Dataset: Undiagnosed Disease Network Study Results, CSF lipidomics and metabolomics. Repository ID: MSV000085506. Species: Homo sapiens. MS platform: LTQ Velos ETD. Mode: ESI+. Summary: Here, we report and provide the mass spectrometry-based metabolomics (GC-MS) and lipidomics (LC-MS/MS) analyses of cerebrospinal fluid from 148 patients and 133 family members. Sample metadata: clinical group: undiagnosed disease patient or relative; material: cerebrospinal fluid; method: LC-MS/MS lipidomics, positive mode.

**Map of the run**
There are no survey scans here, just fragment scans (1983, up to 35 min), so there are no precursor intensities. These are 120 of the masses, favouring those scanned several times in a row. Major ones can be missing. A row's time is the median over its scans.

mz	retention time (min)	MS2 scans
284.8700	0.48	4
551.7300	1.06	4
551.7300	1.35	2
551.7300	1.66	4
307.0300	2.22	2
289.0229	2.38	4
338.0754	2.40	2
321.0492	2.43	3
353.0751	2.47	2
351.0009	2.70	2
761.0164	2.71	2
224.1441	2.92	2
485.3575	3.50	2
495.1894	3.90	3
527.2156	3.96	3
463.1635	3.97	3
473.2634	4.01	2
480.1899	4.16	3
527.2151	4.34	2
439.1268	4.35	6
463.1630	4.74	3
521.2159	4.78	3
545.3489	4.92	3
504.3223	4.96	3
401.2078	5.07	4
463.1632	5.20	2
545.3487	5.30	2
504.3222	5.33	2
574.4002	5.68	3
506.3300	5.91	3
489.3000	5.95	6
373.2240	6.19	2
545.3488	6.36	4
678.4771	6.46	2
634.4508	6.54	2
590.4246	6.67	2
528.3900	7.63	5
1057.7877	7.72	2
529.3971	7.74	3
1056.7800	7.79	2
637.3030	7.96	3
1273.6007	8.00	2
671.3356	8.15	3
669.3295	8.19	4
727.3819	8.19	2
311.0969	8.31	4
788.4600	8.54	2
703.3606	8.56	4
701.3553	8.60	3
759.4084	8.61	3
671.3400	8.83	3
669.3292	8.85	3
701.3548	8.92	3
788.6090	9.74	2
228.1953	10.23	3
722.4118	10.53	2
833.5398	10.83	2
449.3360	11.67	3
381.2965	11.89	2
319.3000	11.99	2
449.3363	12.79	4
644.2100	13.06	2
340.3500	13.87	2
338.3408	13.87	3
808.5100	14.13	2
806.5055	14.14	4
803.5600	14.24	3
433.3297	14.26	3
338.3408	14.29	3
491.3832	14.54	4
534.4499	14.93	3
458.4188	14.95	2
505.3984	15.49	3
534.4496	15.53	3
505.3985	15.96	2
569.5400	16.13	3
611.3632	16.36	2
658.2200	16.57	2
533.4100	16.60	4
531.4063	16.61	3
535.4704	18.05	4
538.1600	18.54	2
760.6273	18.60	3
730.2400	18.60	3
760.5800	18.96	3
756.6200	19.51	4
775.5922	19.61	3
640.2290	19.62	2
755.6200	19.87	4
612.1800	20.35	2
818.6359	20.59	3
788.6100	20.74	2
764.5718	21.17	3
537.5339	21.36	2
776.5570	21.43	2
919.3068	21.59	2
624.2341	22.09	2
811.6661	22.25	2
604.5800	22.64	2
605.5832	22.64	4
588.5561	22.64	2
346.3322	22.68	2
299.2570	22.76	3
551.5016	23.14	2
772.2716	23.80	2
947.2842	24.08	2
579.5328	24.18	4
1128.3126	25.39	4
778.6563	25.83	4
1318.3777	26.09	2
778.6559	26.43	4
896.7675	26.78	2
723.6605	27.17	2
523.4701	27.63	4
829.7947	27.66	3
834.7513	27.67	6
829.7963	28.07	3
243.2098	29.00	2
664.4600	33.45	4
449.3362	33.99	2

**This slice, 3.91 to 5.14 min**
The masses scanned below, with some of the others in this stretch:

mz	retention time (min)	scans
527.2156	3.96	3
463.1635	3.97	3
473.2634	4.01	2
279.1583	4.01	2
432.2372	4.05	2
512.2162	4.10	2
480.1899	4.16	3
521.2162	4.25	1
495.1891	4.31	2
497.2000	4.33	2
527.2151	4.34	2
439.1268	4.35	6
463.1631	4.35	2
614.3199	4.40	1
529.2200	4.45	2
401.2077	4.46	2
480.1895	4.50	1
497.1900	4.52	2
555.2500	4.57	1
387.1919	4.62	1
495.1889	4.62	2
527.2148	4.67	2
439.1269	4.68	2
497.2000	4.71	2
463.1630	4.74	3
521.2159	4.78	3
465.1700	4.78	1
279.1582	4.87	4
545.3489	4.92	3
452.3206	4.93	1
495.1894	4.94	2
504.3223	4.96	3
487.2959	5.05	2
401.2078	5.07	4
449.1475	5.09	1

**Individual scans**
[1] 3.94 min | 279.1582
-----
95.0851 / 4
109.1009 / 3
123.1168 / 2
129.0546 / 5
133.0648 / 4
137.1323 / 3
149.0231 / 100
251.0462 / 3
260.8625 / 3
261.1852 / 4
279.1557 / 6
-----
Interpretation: Tentatively Dibutyl phthalate, CCCCOC(=O)c1ccccc1C(=O)OCCCC or a related isomer (C16H22O4, [M+H]+). (p = 0.51) Likely class: Benzene and substituted derivatives.

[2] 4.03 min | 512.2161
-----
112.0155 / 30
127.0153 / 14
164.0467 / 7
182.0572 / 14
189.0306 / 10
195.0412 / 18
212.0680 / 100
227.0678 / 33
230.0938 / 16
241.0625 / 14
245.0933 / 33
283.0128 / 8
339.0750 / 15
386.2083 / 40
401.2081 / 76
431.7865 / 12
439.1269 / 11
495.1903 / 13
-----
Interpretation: Peaks explained: 401.2081 C20H34O6P+, 386.2083 C19H33NO5P+, 245.0933 C11H18O4P+, 227.0678 C7H16O6P+, 212.0680 C6H15NO5P+, 195.0412 C6H12O5P+. Precursor ion composition C21H40NO9P2+; no structure assigned.

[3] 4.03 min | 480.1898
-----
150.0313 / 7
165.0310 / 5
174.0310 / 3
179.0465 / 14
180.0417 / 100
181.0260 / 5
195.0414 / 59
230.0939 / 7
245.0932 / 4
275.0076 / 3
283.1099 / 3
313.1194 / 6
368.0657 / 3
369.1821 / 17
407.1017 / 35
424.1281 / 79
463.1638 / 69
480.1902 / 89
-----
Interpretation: Losses from the precursor: NH3 to 463.1638, C4H8 to 424.1281. No confident formula. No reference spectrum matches.

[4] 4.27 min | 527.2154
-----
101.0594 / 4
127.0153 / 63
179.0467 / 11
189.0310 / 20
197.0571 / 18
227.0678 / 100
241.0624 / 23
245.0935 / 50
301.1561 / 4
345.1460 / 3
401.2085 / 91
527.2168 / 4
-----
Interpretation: Ion C22H41O10P2+, likely [M+H]+ of C22H40O10P2; structure open. (p = 0.81).
Structure candidates for C22H40O10P2 [M+H]+, most likely first: COP(=O)(OC)OCC(CO)(CO)COP(=O)(OC)Oc1ccc(C(C)(C)C)cc1C(C)(C)C (in silico), p=14% | not listed, p=86%

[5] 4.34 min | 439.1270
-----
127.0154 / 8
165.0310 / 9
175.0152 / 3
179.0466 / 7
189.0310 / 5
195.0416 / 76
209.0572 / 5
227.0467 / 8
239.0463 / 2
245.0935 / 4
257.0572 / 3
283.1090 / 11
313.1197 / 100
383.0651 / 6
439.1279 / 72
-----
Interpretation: Candidate ion formulas, none certain: C17H29O9P2+ 0.58; C22H25NaO6P+ 0.33. If right, neutral C17H28O9P2, [M+H]+. Under C17H29O9P2+: peaks explained: 313.1197 C15H22O5P+, 283.1090 C14H20O4P+, 227.0467 C10H12O4P+, 195.0416 C6H12O5P+, 165.0310 C5H10O4P+, 127.0154 C2H8O4P+. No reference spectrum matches.

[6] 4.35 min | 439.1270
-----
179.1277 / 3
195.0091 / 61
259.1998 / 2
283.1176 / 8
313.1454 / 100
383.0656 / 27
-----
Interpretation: Losses from the precursor: C4H8 to 383.0656. Candidate ion formulas, none certain: C18H23N4O7S+ 0.51. If right, neutral C18H22N4O7S, [M+H]+. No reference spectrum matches.

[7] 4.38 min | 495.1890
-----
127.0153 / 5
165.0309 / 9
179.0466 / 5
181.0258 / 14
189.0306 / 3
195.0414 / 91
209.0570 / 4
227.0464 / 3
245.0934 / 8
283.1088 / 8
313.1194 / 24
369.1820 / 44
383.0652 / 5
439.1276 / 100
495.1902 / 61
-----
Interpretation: Losses from the precursor: C4H8 to 439.1276. Candidate ion formulas, none certain: C21H37O9P2+ 0.85. If right, neutral C21H36O9P2, [M+H]+. Under C21H37O9P2+: peaks explained: 439.1276 C17H29O9P2+, 369.1820 C19H30O5P+, 195.0414 C6H12O5P+. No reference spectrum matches.

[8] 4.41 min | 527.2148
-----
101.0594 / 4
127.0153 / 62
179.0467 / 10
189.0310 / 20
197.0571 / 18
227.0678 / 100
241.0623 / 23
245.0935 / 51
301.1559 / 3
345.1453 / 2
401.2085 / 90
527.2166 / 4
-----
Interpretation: Fragment formulas: 401.2085 C20H34O6P+, 245.0935 C11H18O4P+, 227.0678 C7H16O6P+, 127.0153 C2H8O4P+. Ion C22H41O10P2+, likely [M+H]+ of C22H40O10P2; structure open. (p = 0.81).
Structure candidates for C22H40O10P2 [M+H]+, most likely first: COP(=O)(OC)OCC(CO)(CO)COP(=O)(OC)Oc1ccc(C(C)(C)C)cc1C(C)(C)C (in silico), p=14% | not listed, p=86%

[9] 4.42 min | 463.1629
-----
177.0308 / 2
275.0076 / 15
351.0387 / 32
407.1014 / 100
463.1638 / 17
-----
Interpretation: Losses from the precursor: C4H8 to 407.1014. Candidate ion formulas, none certain: C20H33O8P2+ 0.46; C25H29NaO5P+ 0.09. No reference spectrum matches.

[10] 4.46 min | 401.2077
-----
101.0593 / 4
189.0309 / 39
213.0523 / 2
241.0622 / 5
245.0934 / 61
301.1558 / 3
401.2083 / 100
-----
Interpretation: Candidate ion formulas, none certain: C20H34O6P+ 0.58; C25H30NaO3+ 0.09. Under C20H34O6P+: peaks explained: 245.0934 C11H18O4P+, 189.0309 C7H10O4P+. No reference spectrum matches.

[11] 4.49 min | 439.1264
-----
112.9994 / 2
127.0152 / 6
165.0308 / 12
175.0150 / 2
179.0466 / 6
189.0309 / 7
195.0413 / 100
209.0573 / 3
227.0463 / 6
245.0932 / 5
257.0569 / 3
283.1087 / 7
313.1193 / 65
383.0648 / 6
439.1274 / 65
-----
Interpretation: Candidate ion formulas, none certain: C22H25NaO6P+ 0.29. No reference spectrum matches.

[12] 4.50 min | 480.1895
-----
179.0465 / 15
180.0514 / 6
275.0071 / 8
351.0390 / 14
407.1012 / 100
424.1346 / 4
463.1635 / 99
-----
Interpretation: Losses from the precursor: NH3 to 463.1635. No confident formula. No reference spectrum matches.

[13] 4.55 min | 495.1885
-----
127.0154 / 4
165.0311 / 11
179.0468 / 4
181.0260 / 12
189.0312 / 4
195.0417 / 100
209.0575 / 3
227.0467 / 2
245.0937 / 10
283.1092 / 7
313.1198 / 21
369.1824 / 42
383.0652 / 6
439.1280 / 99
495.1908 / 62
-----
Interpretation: Losses from the precursor: C4H8 to 439.1280. Candidate ion formulas, none certain: C21H37O9P2+ 0.76. If right, neutral C21H36O9P2, [M+H]+. Under C21H37O9P2+: peaks explained: 439.1280 C17H29O9P2+, 369.1824 C19H30O5P+, 313.1198 C15H22O5P+, 195.0417 C6H12O5P+. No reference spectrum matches.

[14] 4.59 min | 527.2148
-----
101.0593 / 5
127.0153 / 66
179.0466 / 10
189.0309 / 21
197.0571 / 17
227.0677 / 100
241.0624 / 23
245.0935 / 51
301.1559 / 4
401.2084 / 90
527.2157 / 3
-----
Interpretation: Assigned ions: 401.2084 C20H34O6P+, 227.0677 C7H16O6P+. Ion C22H41O10P2+, likely [M+H]+ of C22H40O10P2; structure open. (p = 0.81).
Structure candidates for C22H40O10P2 [M+H]+, most likely first: COP(=O)(OC)OCC(CO)(CO)COP(=O)(OC)Oc1ccc(C(C)(C)C)cc1C(C)(C)C (in silico), p=14% | not listed, p=86%

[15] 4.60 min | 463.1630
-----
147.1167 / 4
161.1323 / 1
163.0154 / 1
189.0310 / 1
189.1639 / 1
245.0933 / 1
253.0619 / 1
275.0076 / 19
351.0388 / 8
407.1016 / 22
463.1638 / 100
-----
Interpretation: Losses from the precursor: C4H8 to 407.1016. By mass alone: 147.1167 C11H15+. Candidate ion formulas, none certain: C20H33O8P2+ 0.45; C25H29NaO5P+ 0.09. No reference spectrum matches.

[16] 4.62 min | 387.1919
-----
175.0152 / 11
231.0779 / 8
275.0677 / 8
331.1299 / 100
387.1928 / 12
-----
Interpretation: Losses from the precursor: C4H8 to 331.1299. Candidate ion formulas, none certain: C19H32O6P+ 0.60; C24H28NaO3+ 0.10. Under C19H32O6P+: fragments: 331.1299 C15H24O6P+, 275.0677 C11H16O6P+, 175.0152 C6H8O4P+. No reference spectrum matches.

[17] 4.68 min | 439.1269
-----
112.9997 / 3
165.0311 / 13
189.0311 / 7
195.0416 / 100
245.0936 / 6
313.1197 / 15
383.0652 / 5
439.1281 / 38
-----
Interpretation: Candidate ion formulas, none certain: C17H29O9P2+ 0.55; C22H25NaO6P+ 0.31. If right, neutral C17H28O9P2, [M+H]+. Under C17H29O9P2+: peaks explained: 313.1197 C15H22O5P+, 195.0416 C6H12O5P+. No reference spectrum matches.

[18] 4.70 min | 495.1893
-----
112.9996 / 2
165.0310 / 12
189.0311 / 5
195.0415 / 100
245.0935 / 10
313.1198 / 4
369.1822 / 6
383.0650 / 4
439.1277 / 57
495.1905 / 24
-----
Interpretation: Losses from the precursor: C4H8 to 439.1277. Candidate ion formulas, none certain: C21H37O9P2+ 0.87. If right, neutral C21H36O9P2, [M+H]+. Under C21H37O9P2+: assigned product ions: 439.1277 C17H29O9P2+, 245.0935 C11H18O4P+, 195.0415 C6H12O5P+, 165.0310 C5H10O4P+. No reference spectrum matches.

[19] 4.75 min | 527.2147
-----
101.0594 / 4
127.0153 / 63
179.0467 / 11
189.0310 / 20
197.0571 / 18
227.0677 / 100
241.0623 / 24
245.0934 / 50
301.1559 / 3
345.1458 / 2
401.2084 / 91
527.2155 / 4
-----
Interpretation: Fragments: 401.2084 C20H34O6P+, 245.0934 C11H18O4P+, 241.0623 C11H14O4P+, 227.0677 C7H16O6P+, 189.0310 C7H10O4P+, 127.0153 C2H8O4P+. Ion C22H41O10P2+, likely [M+H]+ of C22H40O10P2; structure open. (p = 0.81).
Structure candidates for C22H40O10P2 [M+H]+, most likely first: COP(=O)(OC)OCC(CO)(CO)COP(=O)(OC)Oc1ccc(C(C)(C)C)cc1C(C)(C)C (in silico), p=14% | not listed, p=86%

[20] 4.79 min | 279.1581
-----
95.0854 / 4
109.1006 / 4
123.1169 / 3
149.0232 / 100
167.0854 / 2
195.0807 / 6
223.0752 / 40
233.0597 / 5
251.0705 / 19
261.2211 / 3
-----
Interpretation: Ion C16H23O4+, likely [M+H]+ of C16H22O4; structure open. (p = 0.93) Likely class: Benzene and substituted derivatives.

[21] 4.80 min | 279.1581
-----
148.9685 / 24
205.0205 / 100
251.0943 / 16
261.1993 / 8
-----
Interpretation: Composition C16H23O4+; not identified further. A better scan would help confirm this. Much of the strong signal is not assigned to this ion.

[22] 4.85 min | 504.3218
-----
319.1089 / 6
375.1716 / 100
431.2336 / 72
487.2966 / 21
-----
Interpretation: Losses from the precursor: NH3 to 487.2966. Assigned ions: 487.2966 C29H44O4P+, 431.2336 C25H36O4P+, 375.1716 C21H28O4P+. Tentative composition C29H47NO4P+. (p = 0.59).
Structure candidates for C29H43O4P [M+NH4]+, most likely first: CC(C)(C)c1cc2c(c(C(C)(C)C)c1)OP(=O)(O)Oc1c(cc(C(C)(C)C)cc1C(C)(C)C)C2, p=47% | not listed, p=53%

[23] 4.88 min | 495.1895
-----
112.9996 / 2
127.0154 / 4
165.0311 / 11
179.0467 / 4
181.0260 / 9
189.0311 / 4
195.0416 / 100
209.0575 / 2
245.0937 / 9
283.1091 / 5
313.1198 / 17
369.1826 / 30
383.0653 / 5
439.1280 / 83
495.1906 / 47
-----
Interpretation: Losses from the precursor: C4H8 to 439.1280. Candidate ion formulas, none certain: C21H37O9P2+ 0.87. If right, neutral C21H36O9P2, [M+H]+. Under C21H37O9P2+: assigned product ions: 439.1280 C17H29O9P2+, 195.0416 C6H12O5P+. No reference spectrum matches.

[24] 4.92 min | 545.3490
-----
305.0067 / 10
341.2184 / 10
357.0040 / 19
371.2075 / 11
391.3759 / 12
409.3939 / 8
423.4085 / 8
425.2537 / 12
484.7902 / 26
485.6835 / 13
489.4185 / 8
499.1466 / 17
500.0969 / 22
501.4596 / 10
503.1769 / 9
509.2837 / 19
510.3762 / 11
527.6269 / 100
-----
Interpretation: Tentative composition C31H50N2O4P+. This ion alone may not settle the call. Much of the strong signal is not assigned to this ion.

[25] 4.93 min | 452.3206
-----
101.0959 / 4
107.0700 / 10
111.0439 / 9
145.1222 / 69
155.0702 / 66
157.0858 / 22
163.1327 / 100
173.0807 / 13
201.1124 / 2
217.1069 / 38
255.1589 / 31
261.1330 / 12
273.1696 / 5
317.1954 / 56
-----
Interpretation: Peaks explained: 163.1327 C8H19O3+, 145.1222 C8H17O2+. [M+NH4]+ of C22H42O8, probably Bis[2-(2-butoxyethoxy)ethyl] hexandioate, CCCCOCCOCCOC(=O)CCCCC(=O)OCCOCCOCCCC. (p = 0.72).
Structure candidates for C22H42O8 [M+NH4]+, most likely first: Bis[2-(2-butoxyethoxy)ethyl] hexandioate, CCCCOCCOCCOC(=O)CCCCC(=O)OCCOCCOCCCC, p=72% | bis[2-[2-(2-methylpropoxy)ethoxy]ethyl] hexanedioate, CC(C)COCCOCCOC(=O)CCCCC(=O)OCCOCCOCC(C)C, p=7% | bis[2-(2-butoxyethoxy)ethyl] 3-methylpentanedioate, CCCCOCCOCCOC(=O)CC(C)CC(=O)OCCOCCOCCCC, p=3% | not listed, p=18%

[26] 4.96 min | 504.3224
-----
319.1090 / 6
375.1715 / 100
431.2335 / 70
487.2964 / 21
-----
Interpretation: Losses from the precursor: NH3 to 487.2964. Fragments: 487.2964 C29H44O4P+, 431.2335 C25H36O4P+, 375.1715 C21H28O4P+, 319.1090 C17H20O4P+. Tentative composition C29H47NO4P+. (p = 0.59).
Structure candidates for C29H43O4P [M+NH4]+, most likely first: CC(C)(C)c1cc2c(c(C(C)(C)C)c1)OP(=O)(O)Oc1c(cc(C(C)(C)C)cc1C(C)(C)C)C2, p=47% | not listed, p=53%

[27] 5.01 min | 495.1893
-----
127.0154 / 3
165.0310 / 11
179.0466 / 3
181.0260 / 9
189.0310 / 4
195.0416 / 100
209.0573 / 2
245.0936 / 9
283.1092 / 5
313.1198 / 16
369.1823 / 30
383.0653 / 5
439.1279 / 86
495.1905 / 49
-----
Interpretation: Losses from the precursor: C4H8 to 439.1279. Candidate ion formulas, none certain: C21H37O9P2+ 0.87. If right, neutral C21H36O9P2, [M+H]+. Under C21H37O9P2+: assigned product ions: 439.1279 C17H29O9P2+, 195.0416 C6H12O5P+. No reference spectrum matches.

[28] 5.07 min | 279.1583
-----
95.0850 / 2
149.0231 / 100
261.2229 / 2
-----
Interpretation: Tentatively Dibutyl phthalate, CCCCOC(=O)c1ccccc1C(=O)OCCCC or a related isomer (C16H22O4, [M+H]+). (p = 0.52)

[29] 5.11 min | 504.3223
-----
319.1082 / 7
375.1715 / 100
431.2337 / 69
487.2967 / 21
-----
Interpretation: Losses from the precursor: NH3 to 487.2967. Assigned product ions: 487.2967 C29H44O4P+, 431.2337 C25H36O4P+, 375.1715 C21H28O4P+. Tentative composition C29H47NO4P+. (p = 0.59).
Structure candidates for C29H43O4P [M+NH4]+, most likely first: CC(C)(C)c1cc2c(c(C(C)(C)C)c1)OP(=O)(O)Oc1c(cc(C(C)(C)C)cc1C(C)(C)C)C2, p=47% | not listed, p=53%

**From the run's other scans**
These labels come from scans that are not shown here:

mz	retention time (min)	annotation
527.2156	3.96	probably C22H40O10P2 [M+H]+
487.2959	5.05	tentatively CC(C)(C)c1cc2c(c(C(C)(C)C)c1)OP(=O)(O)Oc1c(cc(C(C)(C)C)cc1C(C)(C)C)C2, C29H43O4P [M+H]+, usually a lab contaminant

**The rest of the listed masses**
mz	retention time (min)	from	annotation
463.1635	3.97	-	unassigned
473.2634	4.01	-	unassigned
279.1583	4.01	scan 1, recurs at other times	tentatively Dibutyl phthalate or an isomer, C16H22O4 [M+H]+, usually a lab contaminant (perhaps background, or a peak's tail)
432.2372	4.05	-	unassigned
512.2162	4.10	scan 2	C21H40NO9P2+
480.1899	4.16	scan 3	unassigned
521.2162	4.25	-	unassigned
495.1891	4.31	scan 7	unassigned
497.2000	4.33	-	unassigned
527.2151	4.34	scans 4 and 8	probably C22H40O10P2 [M+H]+
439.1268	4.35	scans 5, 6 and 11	unassigned
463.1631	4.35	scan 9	unassigned
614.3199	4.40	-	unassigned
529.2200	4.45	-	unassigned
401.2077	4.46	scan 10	unassigned
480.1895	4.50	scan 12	unassigned
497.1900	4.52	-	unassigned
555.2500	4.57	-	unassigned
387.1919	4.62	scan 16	unassigned
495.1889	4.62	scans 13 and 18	unassigned
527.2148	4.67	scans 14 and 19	probably C22H40O10P2 [M+H]+
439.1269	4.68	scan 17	unassigned
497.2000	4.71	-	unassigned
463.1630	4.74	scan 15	unassigned
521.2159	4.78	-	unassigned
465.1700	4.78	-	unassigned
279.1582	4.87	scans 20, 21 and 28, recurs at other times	tentatively Dibutyl phthalate or an isomer, C16H22O4 [M+H]+, usually a lab contaminant (perhaps background, or a peak's tail)
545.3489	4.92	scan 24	tentatively C31H50N2O4P+ (the spectrum may be mixed)
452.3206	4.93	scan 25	likely Bis[2-(2-butoxyethoxy)ethyl] hexandioate, C22H42O8 [M+NH4]+, usually a lab contaminant
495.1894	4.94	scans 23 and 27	unassigned
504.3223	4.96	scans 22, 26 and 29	tentatively C29H47NO4P+
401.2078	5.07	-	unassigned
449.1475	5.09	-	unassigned